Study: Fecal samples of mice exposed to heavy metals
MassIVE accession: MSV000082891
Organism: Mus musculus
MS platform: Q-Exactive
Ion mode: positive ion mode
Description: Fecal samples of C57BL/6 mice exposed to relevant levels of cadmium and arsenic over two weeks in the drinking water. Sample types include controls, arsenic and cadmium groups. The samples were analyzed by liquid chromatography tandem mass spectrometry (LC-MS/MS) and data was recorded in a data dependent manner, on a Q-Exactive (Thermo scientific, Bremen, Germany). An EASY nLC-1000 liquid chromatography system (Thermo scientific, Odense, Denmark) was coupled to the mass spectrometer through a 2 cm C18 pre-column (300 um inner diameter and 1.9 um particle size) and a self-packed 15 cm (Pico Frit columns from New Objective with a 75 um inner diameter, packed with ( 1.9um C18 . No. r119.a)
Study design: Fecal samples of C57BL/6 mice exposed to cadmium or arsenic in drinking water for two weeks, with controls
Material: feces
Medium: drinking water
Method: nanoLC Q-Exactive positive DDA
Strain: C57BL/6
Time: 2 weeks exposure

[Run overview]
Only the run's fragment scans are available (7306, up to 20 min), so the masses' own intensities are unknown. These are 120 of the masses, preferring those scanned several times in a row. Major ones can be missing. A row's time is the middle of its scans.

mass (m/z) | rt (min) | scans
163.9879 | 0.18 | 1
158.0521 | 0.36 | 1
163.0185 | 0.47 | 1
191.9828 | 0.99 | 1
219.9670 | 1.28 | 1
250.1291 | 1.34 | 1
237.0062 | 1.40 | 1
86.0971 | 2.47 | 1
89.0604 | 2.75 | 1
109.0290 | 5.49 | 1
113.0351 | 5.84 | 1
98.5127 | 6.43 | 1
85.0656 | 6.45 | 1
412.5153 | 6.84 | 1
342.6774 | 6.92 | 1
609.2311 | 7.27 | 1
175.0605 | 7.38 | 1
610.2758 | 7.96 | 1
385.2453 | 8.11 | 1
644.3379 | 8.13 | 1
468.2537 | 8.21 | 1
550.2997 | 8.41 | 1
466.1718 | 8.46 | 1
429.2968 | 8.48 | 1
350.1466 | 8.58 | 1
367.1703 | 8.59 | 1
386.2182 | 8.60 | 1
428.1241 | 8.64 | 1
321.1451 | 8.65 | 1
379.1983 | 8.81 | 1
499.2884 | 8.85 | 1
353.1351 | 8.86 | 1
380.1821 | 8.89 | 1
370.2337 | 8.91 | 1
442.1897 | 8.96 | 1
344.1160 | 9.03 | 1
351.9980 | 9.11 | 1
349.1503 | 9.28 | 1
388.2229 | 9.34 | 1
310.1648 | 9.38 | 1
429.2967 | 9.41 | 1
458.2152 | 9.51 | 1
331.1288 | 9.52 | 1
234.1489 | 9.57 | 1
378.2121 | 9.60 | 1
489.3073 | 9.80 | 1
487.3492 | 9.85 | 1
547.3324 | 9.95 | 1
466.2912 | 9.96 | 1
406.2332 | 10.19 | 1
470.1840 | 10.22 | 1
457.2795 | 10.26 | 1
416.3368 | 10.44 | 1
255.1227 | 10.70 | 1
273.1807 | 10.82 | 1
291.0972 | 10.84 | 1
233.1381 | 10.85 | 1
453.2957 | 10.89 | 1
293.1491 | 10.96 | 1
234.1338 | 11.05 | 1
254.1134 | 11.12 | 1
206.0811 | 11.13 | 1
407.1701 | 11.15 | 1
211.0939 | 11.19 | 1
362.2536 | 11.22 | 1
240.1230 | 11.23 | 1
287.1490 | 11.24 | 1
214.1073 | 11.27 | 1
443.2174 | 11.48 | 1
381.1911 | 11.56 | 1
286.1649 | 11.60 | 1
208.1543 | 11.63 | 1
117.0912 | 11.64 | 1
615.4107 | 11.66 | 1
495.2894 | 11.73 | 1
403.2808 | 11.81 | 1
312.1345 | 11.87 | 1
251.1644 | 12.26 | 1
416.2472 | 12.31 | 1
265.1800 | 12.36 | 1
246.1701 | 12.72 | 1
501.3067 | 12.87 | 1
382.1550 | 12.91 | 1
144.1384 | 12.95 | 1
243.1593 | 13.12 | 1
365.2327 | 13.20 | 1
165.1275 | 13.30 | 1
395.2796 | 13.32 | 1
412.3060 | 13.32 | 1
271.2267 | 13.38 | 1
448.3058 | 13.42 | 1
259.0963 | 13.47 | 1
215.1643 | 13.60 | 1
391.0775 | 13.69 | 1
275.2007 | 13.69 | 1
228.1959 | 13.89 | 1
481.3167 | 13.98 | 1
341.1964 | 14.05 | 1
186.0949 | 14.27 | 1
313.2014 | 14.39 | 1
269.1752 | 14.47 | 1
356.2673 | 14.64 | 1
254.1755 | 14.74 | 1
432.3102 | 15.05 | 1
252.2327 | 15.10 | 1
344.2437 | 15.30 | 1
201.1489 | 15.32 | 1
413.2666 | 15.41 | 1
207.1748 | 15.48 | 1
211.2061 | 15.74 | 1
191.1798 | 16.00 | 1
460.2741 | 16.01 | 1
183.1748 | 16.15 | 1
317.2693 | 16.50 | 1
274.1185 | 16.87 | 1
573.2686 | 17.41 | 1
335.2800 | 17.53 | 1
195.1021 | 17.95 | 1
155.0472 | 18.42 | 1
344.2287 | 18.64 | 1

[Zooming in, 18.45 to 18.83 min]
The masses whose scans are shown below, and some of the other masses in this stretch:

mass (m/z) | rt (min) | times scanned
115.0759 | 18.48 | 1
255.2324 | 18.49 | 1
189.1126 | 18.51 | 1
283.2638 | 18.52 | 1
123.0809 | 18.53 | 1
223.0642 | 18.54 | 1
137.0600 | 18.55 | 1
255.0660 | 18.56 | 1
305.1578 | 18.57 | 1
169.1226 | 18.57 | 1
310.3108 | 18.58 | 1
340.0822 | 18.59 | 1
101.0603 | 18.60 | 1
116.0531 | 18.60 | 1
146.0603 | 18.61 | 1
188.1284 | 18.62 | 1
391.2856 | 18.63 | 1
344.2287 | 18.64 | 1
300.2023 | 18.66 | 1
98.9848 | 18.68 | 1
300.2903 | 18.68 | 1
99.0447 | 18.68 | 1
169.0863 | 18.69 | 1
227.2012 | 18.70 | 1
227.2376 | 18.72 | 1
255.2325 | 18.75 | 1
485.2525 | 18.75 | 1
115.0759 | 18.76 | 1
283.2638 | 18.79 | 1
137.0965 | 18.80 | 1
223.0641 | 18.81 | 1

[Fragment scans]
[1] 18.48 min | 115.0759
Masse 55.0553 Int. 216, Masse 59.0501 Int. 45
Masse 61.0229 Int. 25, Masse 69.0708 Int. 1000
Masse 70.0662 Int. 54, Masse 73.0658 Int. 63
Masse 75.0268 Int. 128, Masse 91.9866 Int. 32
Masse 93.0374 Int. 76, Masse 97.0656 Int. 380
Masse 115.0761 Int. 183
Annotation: Likely formula C6H10O2 ([M+H]+, ion C6H11O2+).
Possible structures for C6H10O2 [M+H]+ (probability): 7% hex-4-enoic acid, CC=CCCC(=O)O; 5% 4-methyl-4-pentenoic acid, C=C(C)CCC(=O)O; 5% Hexane-2,5-dione, CC(=O)CCC(C)=O; 83% something else
Fragment ions: 115.0761 C6H11O2+ precursor; 97.0656 C6H9O+ (loss of H2O); 73.0658 C4H9O+ (loss of C2H2O); 69.0708 C5H9+ (loss of CH2O2); 59.0501 C3H7O+ (loss of C3H4O); 55.0553 C4H7+ (loss of C2H4O2)

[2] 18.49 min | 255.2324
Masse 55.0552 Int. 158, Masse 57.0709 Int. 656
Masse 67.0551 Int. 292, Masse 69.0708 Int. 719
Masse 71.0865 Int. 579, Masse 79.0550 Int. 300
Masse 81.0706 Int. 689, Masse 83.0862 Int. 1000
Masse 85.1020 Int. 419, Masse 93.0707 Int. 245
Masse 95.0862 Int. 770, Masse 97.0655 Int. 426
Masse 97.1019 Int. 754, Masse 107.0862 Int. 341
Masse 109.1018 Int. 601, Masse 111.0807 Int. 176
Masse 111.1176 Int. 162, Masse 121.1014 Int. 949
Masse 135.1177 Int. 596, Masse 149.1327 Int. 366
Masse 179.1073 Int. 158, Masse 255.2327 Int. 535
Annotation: The ion is C16H31O2+. Likely class: Fatty Acyls.
Fragment ions: 255.2327 C16H31O2+ precursor; 135.1177 C10H15+; 121.1014 C9H13+; 111.1176 C8H15+ (loss of C8H16O2); 111.0807 C7H11O+ (loss of C9H20O); 109.1018 C8H13+ (loss of C8H18O2); 107.0862 C8H11+; 97.1019 C7H13+ (loss of C9H18O2); 97.0655 C6H9O+ (loss of C10H22O); 95.0862 C7H11+ (loss of C9H20O2); 93.0707 C7H9+; 85.1020 C6H13+ (loss of C10H18O2); 83.0862 C6H11+ (loss of C10H20O2); 81.0706 C6H9+ (loss of C10H22O2); 79.0550 C6H7+; 71.0865 C5H11+ (loss of C11H20O2); 69.0708 C5H9+ (loss of C11H22O2); 67.0551 C5H7+ (loss of C11H24O2); 57.0709 C4H9+ (loss of C12H22O2); 55.0552 C4H7+

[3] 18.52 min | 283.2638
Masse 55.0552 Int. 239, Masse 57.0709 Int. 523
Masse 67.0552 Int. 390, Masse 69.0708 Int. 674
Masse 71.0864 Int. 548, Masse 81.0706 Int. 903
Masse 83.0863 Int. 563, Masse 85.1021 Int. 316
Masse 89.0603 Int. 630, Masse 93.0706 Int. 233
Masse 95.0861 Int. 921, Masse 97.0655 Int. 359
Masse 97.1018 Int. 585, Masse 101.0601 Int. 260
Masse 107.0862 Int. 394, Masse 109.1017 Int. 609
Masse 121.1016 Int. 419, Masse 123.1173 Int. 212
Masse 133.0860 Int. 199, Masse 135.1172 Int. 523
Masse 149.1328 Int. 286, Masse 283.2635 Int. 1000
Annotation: Likely formula C18H34O2 ([M+H]+, ion C18H35O2+).
Fragment ions: 283.2635 C18H35O2+ precursor; 149.1328 C11H17+; 135.1172 C10H15+; 123.1173 C9H15+ (loss of C9H20O2); 121.1016 C9H13+; 109.1017 C8H13+ (loss of C10H22O2); 107.0862 C8H11+; 101.0601 C5H9O2+ (loss of C13H26); 97.1018 C7H13+ (loss of C11H22O2); 97.0655 C6H9O+ (loss of C12H26O); 95.0861 C7H11+ (loss of C11H24O2); 93.0706 C7H9+; 85.1021 C6H13+ (loss of C12H22O2); 83.0863 C6H11+; 81.0706 C6H9+; 71.0864 C5H11+; 69.0708 C5H9+; 67.0552 C5H7+; 57.0709 C4H9+; 55.0552 C4H7+

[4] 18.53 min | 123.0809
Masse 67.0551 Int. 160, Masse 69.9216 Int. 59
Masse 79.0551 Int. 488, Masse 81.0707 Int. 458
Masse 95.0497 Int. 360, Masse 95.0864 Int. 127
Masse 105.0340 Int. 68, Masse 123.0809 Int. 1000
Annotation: Likely formula C8H10O ([M+H]+, ion C8H11O+).
Possible structures for C8H10O [M+H]+ (probability): 7% 4-Ethylphenol, CCc1ccc(O)cc1; 7% 1-Phenylethanol, CC(O)c1ccccc1; 4% 2-Ethylphenol, CCc1ccccc1O; 3% 2-Methylbenzyl alcohol, Cc1ccccc1CO; 79% something else
Fragment ions: 123.0809 C8H11O+ precursor; 95.0864 C7H11+ (loss of CO); 95.0497 C6H7O+ (loss of C2H4); 81.0707 C6H9+ (loss of C2H2O); 79.0551 C6H7+ (loss of C2H4O); 67.0551 C5H7+ (loss of C3H4O)

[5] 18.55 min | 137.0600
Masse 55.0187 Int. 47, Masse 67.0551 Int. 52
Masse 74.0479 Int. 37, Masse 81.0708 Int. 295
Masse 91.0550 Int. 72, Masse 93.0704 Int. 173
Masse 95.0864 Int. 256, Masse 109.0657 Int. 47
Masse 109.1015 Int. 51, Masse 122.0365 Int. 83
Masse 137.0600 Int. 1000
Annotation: Likely formula C8H8O2 ([M+H]+, ion C8H9O2+).
Fragment ions: 137.0600 C8H9O2+ precursor; 122.0365 C7H6O2+•; 109.0657 C7H9O+ (loss of CO); 93.0704 C7H9+ (loss of CO2); 91.0550 C7H7+ (loss of CH2O2); 81.0708 C6H9+ (loss of C2O2); 67.0551 C5H7+ (loss of C3H2O2); 55.0187 C3H3O+ (loss of C5H6O)

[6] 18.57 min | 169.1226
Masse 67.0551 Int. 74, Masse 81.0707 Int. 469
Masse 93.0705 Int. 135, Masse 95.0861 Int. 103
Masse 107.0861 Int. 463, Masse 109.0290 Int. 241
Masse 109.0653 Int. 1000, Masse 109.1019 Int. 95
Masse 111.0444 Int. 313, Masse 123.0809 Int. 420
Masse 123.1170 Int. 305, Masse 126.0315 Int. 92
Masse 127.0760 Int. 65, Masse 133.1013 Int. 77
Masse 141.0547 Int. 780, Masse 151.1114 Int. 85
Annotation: Likely formula C10H16O2 ([M+H]+, ion C10H17O2+).
Possible structures for C10H16O2 [M+H]+ (probability): 10% diosphenol, CC1=C(O)C(=O)C(C(C)C)CC1; 5% Geranic acid, CC(C)=CCCC(C)=CC(=O)O; 4% Massoia lactone, CCCCCC1CC=CC(=O)O1; 81% something else
Fragment ions: 133.1013 C10H13+ (loss of 2 H2O); 127.0760 C7H11O2+ (loss of C3H6); 123.1170 C9H15+ (loss of CH2O2); 123.0809 C8H11O+ (loss of C2H6O); 111.0444 C6H7O2+ (loss of C4H10); 109.1019 C8H13+ (loss of C2H4O2); 109.0653 C7H9O+ (loss of C3H8O); 107.0861 C8H11+ (loss of C2H6O2); 95.0861 C7H11+ (loss of C3H6O2); 93.0705 C7H9+ (loss of C3H8O2); 81.0707 C6H9+ (loss of C4H8O2); 67.0551 C5H7+ (loss of C5H10O2)

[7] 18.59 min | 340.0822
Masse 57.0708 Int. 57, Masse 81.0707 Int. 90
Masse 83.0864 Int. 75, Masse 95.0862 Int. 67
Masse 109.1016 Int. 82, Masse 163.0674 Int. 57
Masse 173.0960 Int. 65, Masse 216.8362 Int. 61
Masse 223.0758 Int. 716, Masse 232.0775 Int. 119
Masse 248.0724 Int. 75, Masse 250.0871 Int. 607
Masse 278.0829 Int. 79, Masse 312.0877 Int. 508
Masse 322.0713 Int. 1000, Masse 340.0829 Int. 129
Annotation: Likely formula C18H13NO6 ([M+H]+, ion C18H14NO6+).
Possible structures for C18H13NO6 [M+H]+ (probability): 19% O=C(O)c1ccc2c(c1)C(=O)N(C(Cc1ccccc1)C(=O)O)C2=O; 10% 3,4-bis(4-hydroxyphenyl)-1H-pyrrole-2,5-dicarboxylic acid, O=C(O)c1[nH]c(C(=O)O)c(-c2ccc(O)cc2)c1-c1ccc(O)cc1; 71% something else
Fragment ions: 340.0829 C18H14NO6+ precursor; 322.0713 C18H12NO5+ (loss of H2O); 312.0877 C17H14NO5+ (loss of CO); 278.0829 C17H12NO3+ (loss of CH2O3); 250.0871 C16H12NO2+ (loss of C2H2O4); 248.0724 C16H10NO2+ (loss of C2H4O4); 232.0775 C16H10NO+ (loss of C2H4O5); 223.0758 C15H11O2+ (loss of C3H3NO4)

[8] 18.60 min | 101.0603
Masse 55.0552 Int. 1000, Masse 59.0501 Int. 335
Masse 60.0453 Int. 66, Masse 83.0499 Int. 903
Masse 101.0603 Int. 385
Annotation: Likely formula C5H8O2 ([M+H]+, ion C5H9O2+). Likely class: Lactones.
Possible structures for C5H8O2 [M+H]+ (probability): 27% Gamma-Valerolactone, CC1CCC(=O)O1; 4% 4-ethyloxetan-2-one, CCC1CC(=O)O1; 4% 5-valerolactone, O=C1CCCCO1; 4% pent-2-enoic acid, CCC=CC(=O)O; 61% something else
Fragment ions: 101.0603 C5H9O2+ precursor; 83.0499 C5H7O+ (loss of H2O); 59.0501 C3H7O+ (loss of C2H2O); 55.0552 C4H7+ (loss of CH2O2)

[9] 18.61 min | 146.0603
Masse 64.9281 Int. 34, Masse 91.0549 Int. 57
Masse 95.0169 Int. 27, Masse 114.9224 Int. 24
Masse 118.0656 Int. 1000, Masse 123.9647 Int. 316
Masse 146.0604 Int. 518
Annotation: The ion is C9H8NO+.
Fragment ions: 146.0604 C9H8NO+ precursor; 118.0656 C8H8N+ (loss of CO); 91.0549 C7H7+ (loss of C2HNO)

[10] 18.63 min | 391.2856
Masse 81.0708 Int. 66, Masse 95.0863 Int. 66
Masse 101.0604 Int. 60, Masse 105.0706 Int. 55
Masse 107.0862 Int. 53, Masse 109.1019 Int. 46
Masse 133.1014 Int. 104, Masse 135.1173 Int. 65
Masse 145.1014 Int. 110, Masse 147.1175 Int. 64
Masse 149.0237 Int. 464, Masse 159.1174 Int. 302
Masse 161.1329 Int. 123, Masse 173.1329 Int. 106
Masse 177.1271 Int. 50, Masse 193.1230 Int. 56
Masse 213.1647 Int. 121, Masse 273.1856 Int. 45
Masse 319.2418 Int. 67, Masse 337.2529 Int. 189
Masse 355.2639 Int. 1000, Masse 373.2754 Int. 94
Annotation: The ion is C24H39O4+. Likely class: Steroids and steroid derivatives.
Fragment ions: 373.2754 C24H37O3+ (loss of H2O); 355.2639 C24H35O2+ (loss of 2 H2O); 337.2529 C24H33O+ (loss of 3 H2O); 319.2418 C24H31+; 273.1856 C18H25O2+ (loss of C6H14O2); 213.1647 C16H21+ (loss of C8H18O4); 193.1230 C12H17O2+ (loss of C12H22O2); 177.1271 C12H17O+; 173.1329 C13H17+; 161.1329 C12H17+; 159.1174 C12H15+; 149.0237 C8H5O3+; 147.1175 C11H15+; 145.1014 C11H13+; 135.1173 C10H15+; 133.1014 C10H13+; 109.1019 C8H13+; 107.0862 C8H11+; 105.0706 C8H9+; 101.0604 C5H9O2+; 95.0863 C7H11+; 81.0708 C6H9+

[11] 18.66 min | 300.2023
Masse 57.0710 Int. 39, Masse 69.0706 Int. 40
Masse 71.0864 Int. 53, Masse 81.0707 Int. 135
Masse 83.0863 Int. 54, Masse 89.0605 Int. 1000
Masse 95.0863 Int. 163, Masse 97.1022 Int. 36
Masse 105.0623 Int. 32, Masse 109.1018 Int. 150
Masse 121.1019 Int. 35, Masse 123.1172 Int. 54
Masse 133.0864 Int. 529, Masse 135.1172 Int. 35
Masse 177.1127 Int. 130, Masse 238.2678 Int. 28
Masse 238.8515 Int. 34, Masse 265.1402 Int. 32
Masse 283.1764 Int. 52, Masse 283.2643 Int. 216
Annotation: Hexaethylene glycol, OCCOCCOCCOCCOCCOCCO; C12H26O7, [M+NH4]+. No standard was run. Likely class: Organooxygen compounds.
Possible structures for C12H26O7 [M+NH4]+ (probability): 90% Hexaethylene glycol, OCCOCCOCCOCCOCCOCCO; 10% something else
Fragment ions: 283.1764 C12H27O7+ (loss of NH3); 133.0864 C6H13O3+ (*CCOCCOCCO); 123.1172 C9H15+; 109.1018 C8H13+; 95.0863 C7H11+; 89.0605 C4H9O2+ (*CCOCCO); 83.0863 C6H11+; 81.0707 C6H9+; 71.0864 C5H11+; 69.0706 C5H9+

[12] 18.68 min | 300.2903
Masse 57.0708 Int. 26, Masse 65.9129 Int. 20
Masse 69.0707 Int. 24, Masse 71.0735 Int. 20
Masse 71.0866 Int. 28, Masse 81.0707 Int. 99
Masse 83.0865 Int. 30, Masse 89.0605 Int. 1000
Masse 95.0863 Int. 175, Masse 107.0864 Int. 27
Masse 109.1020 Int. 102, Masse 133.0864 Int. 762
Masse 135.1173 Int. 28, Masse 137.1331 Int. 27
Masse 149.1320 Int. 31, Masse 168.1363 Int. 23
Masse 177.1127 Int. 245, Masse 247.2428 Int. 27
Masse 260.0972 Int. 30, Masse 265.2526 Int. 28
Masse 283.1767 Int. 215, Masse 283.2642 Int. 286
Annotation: The ion is C18H38NO2+.
Fragment ions: 283.2642 C18H35O2+ (loss of NH3); 109.1020 C8H13+; 95.0863 C7H11+; 81.0707 C6H9+

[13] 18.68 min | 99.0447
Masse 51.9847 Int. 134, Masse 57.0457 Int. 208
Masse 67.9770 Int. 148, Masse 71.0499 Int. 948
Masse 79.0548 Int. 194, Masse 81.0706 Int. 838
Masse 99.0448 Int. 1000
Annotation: Tentative composition C5H7O2+. A better scan would help confirm this.

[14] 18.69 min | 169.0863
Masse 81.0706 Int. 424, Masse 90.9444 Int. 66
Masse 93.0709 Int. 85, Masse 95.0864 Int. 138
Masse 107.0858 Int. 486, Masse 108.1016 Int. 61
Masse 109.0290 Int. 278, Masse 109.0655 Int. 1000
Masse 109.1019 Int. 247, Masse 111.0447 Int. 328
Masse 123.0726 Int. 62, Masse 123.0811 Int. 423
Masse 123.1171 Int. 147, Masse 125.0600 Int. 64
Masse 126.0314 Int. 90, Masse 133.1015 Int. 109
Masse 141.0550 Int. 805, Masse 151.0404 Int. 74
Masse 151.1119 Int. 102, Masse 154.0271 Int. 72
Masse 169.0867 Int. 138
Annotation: Likely formula C9H12O3 ([M+H]+, ion C9H13O3+).
Possible structures for C9H12O3 [M+H]+ (probability): 15% 3-methyl-2-(3-oxobutyl)-2H-furan-5-one, CC(=O)CCC1OC(=O)C=C1C; 8% CC(=O)CCC1=C(C)COC1=O (in silico); 5% 3,5-dimethyl-5-(2-oxopropyl)furan-2-one, CC(=O)CC1(C)C=C(C)C(=O)O1; 3% 2-(3-oxobutyl)cyclopentane-1,3-dione, CC(=O)CCC1C(=O)CCC1=O; 69% something else
Fragment ions: 169.0867 C9H13O3+ precursor; 141.0550 C7H9O3+ (loss of C2H4); 125.0600 C7H9O2+ (loss of C2H4O); 123.0811 C8H11O+ (loss of CH2O2); 111.0447 C6H7O2+ (loss of C3H6O); 109.0655 C7H9O+ (loss of C2H4O2); 109.0290 C6H5O2+ (loss of C3H8O); 107.0858 C8H11+ (loss of CH2O3); 95.0864 C7H11+ (loss of C2H2O3); 93.0709 C7H9+ (loss of C2H4O3); 81.0706 C6H9+ (loss of C3H4O3)

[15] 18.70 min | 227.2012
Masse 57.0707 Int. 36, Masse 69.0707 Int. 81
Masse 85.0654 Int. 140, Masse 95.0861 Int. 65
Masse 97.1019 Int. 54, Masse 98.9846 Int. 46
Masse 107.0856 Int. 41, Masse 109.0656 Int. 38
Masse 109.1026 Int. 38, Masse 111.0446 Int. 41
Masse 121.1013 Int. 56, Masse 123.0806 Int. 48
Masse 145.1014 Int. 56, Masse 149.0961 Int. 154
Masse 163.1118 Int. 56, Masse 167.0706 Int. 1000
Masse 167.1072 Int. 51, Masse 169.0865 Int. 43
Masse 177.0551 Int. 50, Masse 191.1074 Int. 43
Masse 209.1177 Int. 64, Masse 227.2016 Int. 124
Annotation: Likely formula C14H26O2 ([M+H]+, ion C14H27O2+). Much of the strong signal is not assigned to this ion.

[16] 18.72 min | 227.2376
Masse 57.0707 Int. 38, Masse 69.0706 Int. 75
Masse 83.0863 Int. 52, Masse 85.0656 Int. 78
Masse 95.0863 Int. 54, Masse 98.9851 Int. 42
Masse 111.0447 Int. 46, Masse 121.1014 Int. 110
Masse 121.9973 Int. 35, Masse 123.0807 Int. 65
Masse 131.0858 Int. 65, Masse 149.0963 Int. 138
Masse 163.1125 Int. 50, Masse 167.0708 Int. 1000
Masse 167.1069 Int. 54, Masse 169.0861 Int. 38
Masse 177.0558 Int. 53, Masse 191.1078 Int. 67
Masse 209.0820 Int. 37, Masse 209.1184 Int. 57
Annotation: Tentative composition C15H31O+. Much of the strong signal is not assigned to this ion.

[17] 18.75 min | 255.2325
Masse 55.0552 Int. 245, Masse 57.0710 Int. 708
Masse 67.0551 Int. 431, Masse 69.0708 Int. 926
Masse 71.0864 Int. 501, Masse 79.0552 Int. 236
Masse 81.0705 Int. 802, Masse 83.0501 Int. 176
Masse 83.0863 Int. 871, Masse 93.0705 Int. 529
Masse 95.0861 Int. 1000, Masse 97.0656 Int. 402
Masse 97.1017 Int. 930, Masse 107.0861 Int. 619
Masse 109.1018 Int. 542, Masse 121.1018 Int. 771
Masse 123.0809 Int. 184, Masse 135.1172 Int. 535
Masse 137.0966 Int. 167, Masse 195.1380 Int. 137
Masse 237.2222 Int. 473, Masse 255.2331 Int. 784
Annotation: The ion is C16H31O2+. Likely class: Fatty Acyls.
Fragment ions: 255.2331 C16H31O2+ precursor; 237.2222 C16H29O+ (loss of H2O); 137.0966 C9H13O+; 135.1172 C10H15+; 123.0809 C8H11O+; 121.1018 C9H13+; 109.1018 C8H13+ (loss of C8H18O2); 107.0861 C8H11+; 97.1017 C7H13+ (loss of C9H18O2); 97.0656 C6H9O+ (loss of C10H22O); 95.0861 C7H11+ (loss of C9H20O2); 93.0705 C7H9+; 83.0863 C6H11+ (loss of C10H20O2); 83.0501 C5H7O+ (loss of C11H24O); 81.0705 C6H9+ (loss of C10H22O2); 79.0552 C6H7+; 71.0864 C5H11+ (loss of C11H20O2); 69.0708 C5H9+ (loss of C11H22O2); 67.0551 C5H7+ (loss of C11H24O2); 57.0710 C4H9+ (loss of C12H22O2); 55.0552 C4H7+

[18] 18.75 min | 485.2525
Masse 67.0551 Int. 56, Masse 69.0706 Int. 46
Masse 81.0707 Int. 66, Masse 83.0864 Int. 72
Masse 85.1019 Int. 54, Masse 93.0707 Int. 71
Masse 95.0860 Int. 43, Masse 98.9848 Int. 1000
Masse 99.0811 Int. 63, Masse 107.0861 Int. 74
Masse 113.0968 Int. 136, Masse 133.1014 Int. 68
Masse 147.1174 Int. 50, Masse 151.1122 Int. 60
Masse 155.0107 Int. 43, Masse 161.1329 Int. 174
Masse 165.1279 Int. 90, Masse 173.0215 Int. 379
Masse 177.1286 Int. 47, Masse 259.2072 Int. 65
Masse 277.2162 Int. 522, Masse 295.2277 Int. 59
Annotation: Ranked ion formulas (unconfirmed): C21H42O10P+, score 0.26. Low-mass fragments fit 161.1329 C12H17+, 133.1014 C10H13+, 113.0968 C7H13O+, 107.0861 C8H11+, 99.0811 C6H11O+, 93.0707 C7H9+, 85.1019 C6H13+, 83.0864 C6H11+, 81.0707 C6H9+, 67.0551 C5H7+.

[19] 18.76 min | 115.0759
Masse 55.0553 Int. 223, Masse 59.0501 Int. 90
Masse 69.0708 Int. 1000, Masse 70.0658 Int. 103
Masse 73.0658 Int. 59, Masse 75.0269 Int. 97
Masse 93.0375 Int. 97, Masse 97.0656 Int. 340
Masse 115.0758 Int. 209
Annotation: Formula C6H10O2 ([M+H]+), rings plus double bonds: 2. No structure assigned.
Fragment ions: 115.0758 C6H11O2+ precursor; 97.0656 C6H9O+ (loss of H2O); 73.0658 C4H9O+ (loss of C2H2O); 69.0708 C5H9+ (loss of CH2O2); 59.0501 C3H7O+ (loss of C3H4O); 55.0553 C4H7+ (loss of C2H4O2)

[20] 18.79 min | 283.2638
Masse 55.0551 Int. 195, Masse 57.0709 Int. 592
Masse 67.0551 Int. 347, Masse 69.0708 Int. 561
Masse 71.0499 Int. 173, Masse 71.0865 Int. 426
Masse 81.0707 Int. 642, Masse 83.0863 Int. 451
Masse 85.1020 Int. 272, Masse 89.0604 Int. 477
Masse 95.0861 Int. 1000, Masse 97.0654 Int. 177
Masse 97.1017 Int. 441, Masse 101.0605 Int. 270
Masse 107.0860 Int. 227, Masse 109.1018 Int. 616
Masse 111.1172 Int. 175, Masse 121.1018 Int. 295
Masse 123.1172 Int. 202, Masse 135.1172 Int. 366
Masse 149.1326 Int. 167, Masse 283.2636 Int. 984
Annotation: Likely formula C18H34O2 ([M+H]+, ion C18H35O2+).
Fragment ions: 283.2636 C18H35O2+ precursor; 149.1326 C11H17+; 135.1172 C10H15+; 123.1172 C9H15+ (loss of C9H20O2); 121.1018 C9H13+; 111.1172 C8H15+ (loss of C10H20O2); 109.1018 C8H13+ (loss of C10H22O2); 107.0860 C8H11+; 101.0605 C5H9O2+ (loss of C13H26); 97.1017 C7H13+ (loss of C11H22O2); 97.0654 C6H9O+ (loss of C12H26O); 95.0861 C7H11+ (loss of C11H24O2); 85.1020 C6H13+ (loss of C12H22O2); 83.0863 C6H11+; 81.0707 C6H9+; 71.0865 C5H11+; 71.0499 C4H7O+; 69.0708 C5H9+; 67.0551 C5H7+; 57.0709 C4H9+; 55.0551 C4H7+

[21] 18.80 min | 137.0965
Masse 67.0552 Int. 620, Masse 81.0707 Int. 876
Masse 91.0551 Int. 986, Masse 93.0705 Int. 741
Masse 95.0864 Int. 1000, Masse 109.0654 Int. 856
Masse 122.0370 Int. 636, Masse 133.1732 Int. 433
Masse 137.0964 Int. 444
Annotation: The ion is C9H13O+. Another ion of the same compound would help confirm this.
Fragment ions: 137.0964 C9H13O+ precursor; 109.0654 C7H9O+ (loss of C2H4); 95.0864 C7H11+ (loss of C2H2O); 93.0705 C7H9+ (loss of C2H4O); 91.0551 C7H7+ (loss of C2H6O); 81.0707 C6H9+ (loss of C3H4O); 67.0552 C5H7+ (loss of C4H6O)

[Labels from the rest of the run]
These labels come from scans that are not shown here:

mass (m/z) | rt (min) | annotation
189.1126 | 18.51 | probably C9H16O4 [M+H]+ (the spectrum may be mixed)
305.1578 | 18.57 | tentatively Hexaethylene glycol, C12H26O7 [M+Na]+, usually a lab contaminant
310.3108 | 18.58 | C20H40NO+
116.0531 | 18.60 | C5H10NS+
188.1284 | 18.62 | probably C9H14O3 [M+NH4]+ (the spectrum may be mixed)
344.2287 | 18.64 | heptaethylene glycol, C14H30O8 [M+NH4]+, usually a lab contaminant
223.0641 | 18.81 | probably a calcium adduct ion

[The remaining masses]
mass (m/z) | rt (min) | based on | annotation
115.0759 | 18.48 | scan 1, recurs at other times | probably C6H10O2 [M+H]+ (perhaps background, or a peak's tail)
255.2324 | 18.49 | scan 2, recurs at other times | C16H31O2+ (perhaps background, or a peak's tail)
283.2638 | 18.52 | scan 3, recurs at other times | probably C18H34O2 [M+H]+ (perhaps background, or a peak's tail)
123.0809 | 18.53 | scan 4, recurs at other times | probably C8H10O [M+H]+ (perhaps background, or a peak's tail)
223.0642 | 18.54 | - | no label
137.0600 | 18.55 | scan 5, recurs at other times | probably C8H8O2 [M+H]+ (perhaps background, or a peak's tail)
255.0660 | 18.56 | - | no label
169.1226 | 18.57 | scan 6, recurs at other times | probably C10H16O2 [M+H]+ (perhaps background, or a peak's tail)
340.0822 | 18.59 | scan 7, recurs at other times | probably C18H13NO6 [M+H]+ (perhaps background, or a peak's tail)
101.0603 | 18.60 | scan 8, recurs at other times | probably C5H8O2 [M+H]+ (perhaps background, or a peak's tail)
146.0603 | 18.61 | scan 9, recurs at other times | C9H8NO+ (perhaps background, or a peak's tail)
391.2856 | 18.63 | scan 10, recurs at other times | C24H39O4+ (perhaps background, or a peak's tail)
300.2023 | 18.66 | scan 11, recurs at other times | Hexaethylene glycol, C12H26O7 [M+NH4]+, usually a lab contaminant (perhaps background, or a peak's tail)
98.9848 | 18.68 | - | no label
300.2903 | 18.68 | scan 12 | C18H38NO2+
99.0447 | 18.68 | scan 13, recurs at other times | tentatively C5H7O2+ (perhaps background, or a peak's tail)
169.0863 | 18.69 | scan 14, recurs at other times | probably C9H12O3 [M+H]+ (perhaps background, or a peak's tail)
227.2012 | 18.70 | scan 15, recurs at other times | probably C14H26O2 [M+H]+ (the spectrum may be mixed) (perhaps background, or a peak's tail)
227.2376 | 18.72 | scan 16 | tentatively C15H31O+ (the spectrum may be mixed)
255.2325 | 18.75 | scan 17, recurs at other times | C16H31O2+ (perhaps background, or a peak's tail)
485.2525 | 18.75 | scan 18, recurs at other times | no label (perhaps background, or a peak's tail)
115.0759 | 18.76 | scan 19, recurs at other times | probably C6H10O2 [M+H]+ (perhaps background, or a peak's tail)
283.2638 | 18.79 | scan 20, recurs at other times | probably C18H34O2 [M+H]+ (perhaps background, or a peak's tail)
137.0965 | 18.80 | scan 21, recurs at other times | probably C9H13O+ (perhaps background, or a peak's tail)